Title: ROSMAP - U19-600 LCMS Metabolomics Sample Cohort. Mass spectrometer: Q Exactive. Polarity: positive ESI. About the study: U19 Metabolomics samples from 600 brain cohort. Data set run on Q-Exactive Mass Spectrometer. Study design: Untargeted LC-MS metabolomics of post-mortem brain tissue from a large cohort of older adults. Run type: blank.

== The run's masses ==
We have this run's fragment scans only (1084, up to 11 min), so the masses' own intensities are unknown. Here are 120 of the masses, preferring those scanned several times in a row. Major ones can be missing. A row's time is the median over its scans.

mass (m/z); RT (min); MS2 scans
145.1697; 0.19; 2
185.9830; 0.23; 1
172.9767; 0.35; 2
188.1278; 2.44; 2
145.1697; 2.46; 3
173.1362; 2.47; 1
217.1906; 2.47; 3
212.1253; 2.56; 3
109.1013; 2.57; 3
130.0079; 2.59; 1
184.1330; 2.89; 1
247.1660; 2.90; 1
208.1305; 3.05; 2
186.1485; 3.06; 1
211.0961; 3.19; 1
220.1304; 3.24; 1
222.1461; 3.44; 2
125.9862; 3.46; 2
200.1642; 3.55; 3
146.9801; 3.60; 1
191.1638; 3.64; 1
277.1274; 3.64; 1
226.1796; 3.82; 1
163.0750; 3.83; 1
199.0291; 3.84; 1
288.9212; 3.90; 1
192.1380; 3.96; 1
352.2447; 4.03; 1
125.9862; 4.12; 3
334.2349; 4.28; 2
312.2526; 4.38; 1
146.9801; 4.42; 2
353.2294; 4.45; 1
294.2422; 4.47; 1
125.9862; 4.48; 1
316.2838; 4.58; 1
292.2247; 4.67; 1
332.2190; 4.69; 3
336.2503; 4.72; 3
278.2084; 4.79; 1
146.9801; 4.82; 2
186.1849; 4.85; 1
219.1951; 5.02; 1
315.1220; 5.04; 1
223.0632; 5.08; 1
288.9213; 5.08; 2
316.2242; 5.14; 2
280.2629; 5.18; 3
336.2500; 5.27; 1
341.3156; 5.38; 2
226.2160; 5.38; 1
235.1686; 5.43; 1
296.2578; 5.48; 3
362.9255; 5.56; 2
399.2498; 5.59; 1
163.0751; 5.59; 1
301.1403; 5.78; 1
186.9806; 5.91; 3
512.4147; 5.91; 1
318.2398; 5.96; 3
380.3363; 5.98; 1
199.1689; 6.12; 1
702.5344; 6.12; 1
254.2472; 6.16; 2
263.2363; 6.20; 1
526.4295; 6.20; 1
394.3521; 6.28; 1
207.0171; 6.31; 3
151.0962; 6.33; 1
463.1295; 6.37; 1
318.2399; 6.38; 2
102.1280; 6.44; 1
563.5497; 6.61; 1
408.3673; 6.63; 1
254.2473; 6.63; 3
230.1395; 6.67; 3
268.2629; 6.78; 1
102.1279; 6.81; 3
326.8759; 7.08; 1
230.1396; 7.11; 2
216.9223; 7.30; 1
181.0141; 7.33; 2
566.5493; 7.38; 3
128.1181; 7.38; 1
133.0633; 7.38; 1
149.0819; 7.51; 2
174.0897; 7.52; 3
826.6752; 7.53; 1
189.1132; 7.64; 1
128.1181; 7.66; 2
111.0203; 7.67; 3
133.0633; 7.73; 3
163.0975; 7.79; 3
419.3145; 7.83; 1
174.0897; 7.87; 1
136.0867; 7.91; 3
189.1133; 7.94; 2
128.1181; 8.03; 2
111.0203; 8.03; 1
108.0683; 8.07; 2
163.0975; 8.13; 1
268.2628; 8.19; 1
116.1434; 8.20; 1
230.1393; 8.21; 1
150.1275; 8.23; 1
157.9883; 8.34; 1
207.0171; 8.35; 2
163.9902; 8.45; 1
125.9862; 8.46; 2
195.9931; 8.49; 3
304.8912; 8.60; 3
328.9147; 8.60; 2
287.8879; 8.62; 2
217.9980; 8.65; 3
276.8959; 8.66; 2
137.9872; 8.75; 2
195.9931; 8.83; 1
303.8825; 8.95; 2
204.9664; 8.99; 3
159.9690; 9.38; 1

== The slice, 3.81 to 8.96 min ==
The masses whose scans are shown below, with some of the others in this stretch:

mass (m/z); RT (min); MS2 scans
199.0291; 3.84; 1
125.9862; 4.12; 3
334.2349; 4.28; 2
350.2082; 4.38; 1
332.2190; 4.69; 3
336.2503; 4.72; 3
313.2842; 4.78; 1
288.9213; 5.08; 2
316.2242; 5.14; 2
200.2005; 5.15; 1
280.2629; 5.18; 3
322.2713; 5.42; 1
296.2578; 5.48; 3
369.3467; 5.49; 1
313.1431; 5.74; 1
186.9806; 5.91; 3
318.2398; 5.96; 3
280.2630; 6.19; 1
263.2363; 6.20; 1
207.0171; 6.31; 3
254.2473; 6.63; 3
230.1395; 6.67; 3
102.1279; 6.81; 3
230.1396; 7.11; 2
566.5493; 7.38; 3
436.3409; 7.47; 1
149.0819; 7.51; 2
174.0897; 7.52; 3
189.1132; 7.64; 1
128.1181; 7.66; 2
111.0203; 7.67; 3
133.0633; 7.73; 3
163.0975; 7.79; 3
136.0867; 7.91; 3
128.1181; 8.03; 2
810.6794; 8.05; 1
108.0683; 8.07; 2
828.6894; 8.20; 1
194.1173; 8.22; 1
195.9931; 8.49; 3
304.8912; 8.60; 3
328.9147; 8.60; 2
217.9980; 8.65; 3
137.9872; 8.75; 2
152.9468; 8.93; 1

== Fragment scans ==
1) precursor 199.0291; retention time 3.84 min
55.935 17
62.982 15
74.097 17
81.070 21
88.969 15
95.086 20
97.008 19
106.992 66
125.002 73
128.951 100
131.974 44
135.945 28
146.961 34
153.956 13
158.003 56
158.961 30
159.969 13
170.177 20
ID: Reads as inorganic or metal-containing ion. This scan alone may not settle the call. (p = 0.78)

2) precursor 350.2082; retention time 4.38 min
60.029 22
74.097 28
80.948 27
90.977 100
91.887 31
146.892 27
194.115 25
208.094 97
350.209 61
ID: Best ion formula, uncertain: C18H33KNO3+. Another ion of the same compound would help confirm this.

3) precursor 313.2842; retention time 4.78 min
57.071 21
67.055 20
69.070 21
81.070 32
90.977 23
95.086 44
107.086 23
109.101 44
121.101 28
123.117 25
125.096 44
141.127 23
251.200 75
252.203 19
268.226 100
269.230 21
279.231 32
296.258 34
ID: Best ion formula, uncertain: C18H37N2O2+. Another ion of the same compound would help confirm this. (p = 0.66).
Assigned peaks: m/z 57.071 C4H9+ | m/z 67.055 C5H7+ | m/z 69.070 C5H9+ | m/z 81.070 C6H9+ | m/z 95.086 C7H11+ | m/z 107.086 C8H11+ | m/z 109.101 C8H13+ | m/z 121.101 C9H13+ | m/z 123.117 C9H15+ | m/z 125.096 C8H13O+ | m/z 141.127 C9H17O+ | m/z 268.226 C16H30NO2+ loss of C2H7N | m/z 296.258 C18H34NO2+ loss of NH3

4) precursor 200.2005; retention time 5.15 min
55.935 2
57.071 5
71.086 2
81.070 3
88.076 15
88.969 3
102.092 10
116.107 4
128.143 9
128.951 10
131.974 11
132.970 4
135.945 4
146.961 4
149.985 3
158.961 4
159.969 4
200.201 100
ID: C12H26NO+; most likely C12H25NO as [M+H]+. No structure assigned. (p = 0.92).
Assigned peaks: m/z 57.071 C4H9+ | m/z 71.086 C5H11+ | m/z 81.070 C6H9+ | m/z 88.076 C4H10NO+ | m/z 102.092 C5H12NO+ loss of C7H14 | m/z 116.107 C6H14NO+ loss of C6H12 | m/z 128.143 C8H18N+ loss of C4H8O | m/z 200.201 C12H26NO+ precursor

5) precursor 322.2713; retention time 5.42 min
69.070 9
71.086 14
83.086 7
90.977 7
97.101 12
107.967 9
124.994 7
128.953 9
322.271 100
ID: Composition C18H37NNaO2+; not identified further. Another ion of the same compound would help confirm this. (p = 0.92).
Assigned peaks: m/z 69.070 C5H9+ | m/z 71.086 C5H11+ | m/z 83.086 C6H11+ | m/z 97.101 C7H13+ | m/z 322.271 C18H37NNaO2+ precursor

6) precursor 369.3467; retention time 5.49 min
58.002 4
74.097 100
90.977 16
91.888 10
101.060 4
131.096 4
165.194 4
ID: Best ion formula, uncertain: C22H45N2O2+. (p = 0.53).
Assigned peaks: m/z 74.097 C4H12N+ | m/z 101.060 C5H9O2+

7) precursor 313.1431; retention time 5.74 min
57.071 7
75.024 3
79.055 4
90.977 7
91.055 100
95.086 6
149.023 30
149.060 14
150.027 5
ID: [M+H]+ of C19H20O4: Benzyl butyl phthalate, CCCCOC(=O)c1ccccc1C(=O)OCc1ccccc1, or an isomer much like it. (p = 0.93).
Assigned peaks: m/z 57.071 C4H9+ | m/z 79.055 C6H7+ | m/z 91.055 C7H7+ | m/z 95.086 C7H11+ | m/z 149.023 C8H5O3+ | m/z 149.060 C9H9O2+

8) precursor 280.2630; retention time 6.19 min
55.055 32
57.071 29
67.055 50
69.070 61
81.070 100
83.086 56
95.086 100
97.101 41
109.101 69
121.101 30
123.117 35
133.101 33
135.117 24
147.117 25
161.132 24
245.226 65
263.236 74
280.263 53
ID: A weak lead: FA 18:2 amide, C18H33NO, [M+H]+. (p = 0.66).
Assigned peaks: m/z 55.055 C4H7+ | m/z 57.071 C4H9+ | m/z 67.055 C5H7+ | m/z 69.070 C5H9+ | m/z 81.070 C6H9+ | m/z 83.086 C6H11+ | m/z 95.086 C7H11+ | m/z 97.101 C7H13+ | m/z 109.101 C8H13+ | m/z 121.101 C9H13+ | m/z 123.117 C9H15+ | m/z 133.101 C10H13+ | m/z 135.117 C10H15+ | m/z 147.117 C11H15+ | m/z 245.226 C18H29+ loss of H2O + NH3 | m/z 263.236 C18H31O+ loss of NH3 | m/z 280.263 C18H34NO+ precursor

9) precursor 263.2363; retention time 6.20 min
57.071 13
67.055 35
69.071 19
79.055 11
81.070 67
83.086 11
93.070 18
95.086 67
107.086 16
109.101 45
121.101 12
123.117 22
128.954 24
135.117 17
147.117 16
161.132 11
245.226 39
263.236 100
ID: Comes out with scan 8, and together they fit one molecule, C18H33NO, as [M+H]+ there and [M+H-NH3]+ here. That would make the ion C18H31O+.
Assigned peaks: m/z 57.071 C4H9+ | m/z 67.055 C5H7+ | m/z 69.071 C5H9+ | m/z 79.055 C6H7+ | m/z 81.070 C6H9+ | m/z 83.086 C6H11+ | m/z 93.070 C7H9+ | m/z 95.086 C7H11+ | m/z 107.086 C8H11+ | m/z 109.101 C8H13+ | m/z 121.101 C9H13+ | m/z 123.117 C9H15+ | m/z 135.117 C10H15+ | m/z 147.117 C11H15+ | m/z 161.132 C12H17+ | m/z 245.226 C18H29+ loss of H2O | m/z 263.236 C18H31O+ precursor

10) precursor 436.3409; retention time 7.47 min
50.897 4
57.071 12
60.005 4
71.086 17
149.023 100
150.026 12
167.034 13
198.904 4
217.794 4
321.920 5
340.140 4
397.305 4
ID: C26H46NO4+; most likely C26H42O4 as [M+NH4]+. No structure assigned. (p = 0.90). Class: Benzene and substituted derivatives.
Assigned peaks: m/z 57.071 C4H9+ | m/z 71.086 C5H11+ | m/z 149.023 C8H5O3+ | m/z 167.034 C8H7O4+
Ranked candidates for C26H42O4 [M+NH4]+: Dinonyl phthalate, CCCCCCCCCOC(=O)c1ccccc1C(=O)OCCCCCCCCC: 0.11 | Octyl decyl phthalate, CCCCCCCCCCOC(=O)c1ccccc1C(=O)OCCCCCCCC: 0.05 | 1-O-heptyl 2-O-undecyl benzene-1,2-dicarboxylate, CCCCCCCCCCCOC(=O)c1ccccc1C(=O)OCCCCCCC: 0.04 | bis(2-ethylheptyl) benzene-1,2-dicarboxylate, CCCCCC(CC)COC(=O)c1ccccc1C(=O)OCC(CC)CCCCC: 0.03 | something else: 0.77

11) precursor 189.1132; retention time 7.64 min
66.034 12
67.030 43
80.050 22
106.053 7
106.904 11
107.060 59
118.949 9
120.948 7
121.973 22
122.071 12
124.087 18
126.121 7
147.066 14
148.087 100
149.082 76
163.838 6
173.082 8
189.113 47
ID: Best ion formula, uncertain: C10H13N4+. (p = 0.69).
Assigned peaks: m/z 66.034 C4H4N+ | m/z 67.030 C3H3N2+ | m/z 80.050 C5H6N+ | m/z 107.060 C6H7N2+ loss of C4H6N2 | m/z 122.071 C6H8N3+ loss of C4H5N | m/z 124.087 C6H10N3+ loss of C4H3N | m/z 147.066 C7H7N4+ loss of C3H6 | m/z 148.087 C8H10N3+ loss of C2H3N | m/z 149.082 C7H9N4+ loss of C3H4 | m/z 173.082 C9H9N4+ loss of CH4 | m/z 189.113 C10H13N4+ precursor

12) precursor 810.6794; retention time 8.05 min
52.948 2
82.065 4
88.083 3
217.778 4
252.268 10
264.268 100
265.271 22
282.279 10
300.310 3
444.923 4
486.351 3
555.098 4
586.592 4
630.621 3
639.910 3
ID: HexCer 18:1;O2/24:1, C48H91NO8, [M+H]+; hexosylceramide by its class-specific fragments.
Assigned peaks: m/z 82.065 C5H8N+ | m/z 252.268 C17H34N+ | m/z 264.268 C18H34N+ | m/z 282.279 C18H36NO+

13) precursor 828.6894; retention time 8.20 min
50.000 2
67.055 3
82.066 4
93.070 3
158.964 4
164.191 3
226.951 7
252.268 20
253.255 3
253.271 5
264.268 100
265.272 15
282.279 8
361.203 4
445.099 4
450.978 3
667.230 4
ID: Lipid HexCer 42:1;O3 (C48H93NO9, [M+H]+); chains and positions are not fixed. (p = 0.94).
Assigned peaks: m/z 82.066 C5H8N+ | m/z 252.268 C17H34N+ | m/z 264.268 C18H34N+ | m/z 282.279 C18H36NO+

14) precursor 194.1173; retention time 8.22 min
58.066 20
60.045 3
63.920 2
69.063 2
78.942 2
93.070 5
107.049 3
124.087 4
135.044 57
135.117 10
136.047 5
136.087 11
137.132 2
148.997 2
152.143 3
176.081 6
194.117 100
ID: Composition C11H16NO2+; not identified further. (p = 1.00).
Assigned peaks: m/z 58.066 C3H8N+ | m/z 60.045 C2H6NO+ | m/z 93.070 C7H9+ | m/z 107.049 C7H7O+ loss of C4H9NO | m/z 135.044 C8H7O2+ loss of C3H9N | m/z 135.117 C10H15+ loss of CHNO2 | m/z 194.117 C11H16NO2+ precursor
Ranked candidates for C11H16NO2 [M]+: (4-carboxyphenyl)methyl-trimethylazanium, C[N+](C)(C)Cc1ccc(C(=O)O)cc1: 0.38 | something else: 0.62

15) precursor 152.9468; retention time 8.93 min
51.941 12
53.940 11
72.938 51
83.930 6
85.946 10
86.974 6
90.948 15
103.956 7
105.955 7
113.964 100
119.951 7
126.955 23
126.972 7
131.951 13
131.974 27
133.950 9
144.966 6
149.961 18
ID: Reads as inorganic or metal-containing ion. (p = 0.80)

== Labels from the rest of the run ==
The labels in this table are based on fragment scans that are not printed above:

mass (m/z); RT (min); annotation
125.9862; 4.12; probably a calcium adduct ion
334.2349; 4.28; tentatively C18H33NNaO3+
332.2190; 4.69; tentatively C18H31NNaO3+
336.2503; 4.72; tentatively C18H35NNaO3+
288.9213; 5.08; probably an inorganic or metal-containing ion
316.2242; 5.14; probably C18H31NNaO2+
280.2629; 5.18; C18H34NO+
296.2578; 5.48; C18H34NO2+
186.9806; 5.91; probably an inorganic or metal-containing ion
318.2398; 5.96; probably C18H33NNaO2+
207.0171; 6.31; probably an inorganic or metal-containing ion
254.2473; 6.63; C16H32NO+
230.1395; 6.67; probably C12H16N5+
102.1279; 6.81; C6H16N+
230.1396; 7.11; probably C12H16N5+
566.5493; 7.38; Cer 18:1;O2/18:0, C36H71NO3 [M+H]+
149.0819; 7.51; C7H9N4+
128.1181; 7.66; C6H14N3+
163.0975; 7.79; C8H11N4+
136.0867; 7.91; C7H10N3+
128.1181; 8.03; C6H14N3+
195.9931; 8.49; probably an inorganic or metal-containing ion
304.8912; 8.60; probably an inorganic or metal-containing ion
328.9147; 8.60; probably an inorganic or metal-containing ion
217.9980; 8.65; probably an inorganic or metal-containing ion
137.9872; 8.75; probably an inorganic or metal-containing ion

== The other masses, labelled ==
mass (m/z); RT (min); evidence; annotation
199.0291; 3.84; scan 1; probably an inorganic or metal-containing ion
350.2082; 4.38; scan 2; tentatively C18H33KNO3+
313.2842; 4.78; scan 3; tentatively C18H37N2O2+
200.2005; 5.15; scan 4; probably C12H25NO [M+H]+
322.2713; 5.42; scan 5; probably C18H37NNaO2+
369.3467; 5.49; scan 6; tentatively C22H45N2O2+
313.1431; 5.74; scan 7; Benzyl butyl phthalate or an isomer, C19H20O4 [M+H]+, usually a lab contaminant
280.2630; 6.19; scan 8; tentatively FA 18:2 amide, C18H33NO [M+H]+
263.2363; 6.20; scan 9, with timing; probably [M+H-NH3]+ of the molecule that gives 280.2630 (tentatively FA 18:2 amide)
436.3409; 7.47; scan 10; probably C26H42O4 [M+NH4]+
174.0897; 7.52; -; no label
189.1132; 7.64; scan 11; tentatively C10H13N4+
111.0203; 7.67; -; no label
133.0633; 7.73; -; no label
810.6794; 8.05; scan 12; HexCer 18:1;O2/24:1, C48H91NO8 [M+H]+
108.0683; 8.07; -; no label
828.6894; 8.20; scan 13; HexCer 42:1;O3, C48H93NO9 [M+H]+
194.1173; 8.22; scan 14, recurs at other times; C11H16NO2+ (perhaps background, or a peak's tail)
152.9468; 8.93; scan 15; probably an inorganic or metal-containing ion

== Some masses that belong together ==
- At 6.19 min, 2 masses probably come from one molecule, tentatively FA 18:2 amide (C18H33NO): 280.2630 [M+H]+ and 263.2363 [M+H-NH3]+.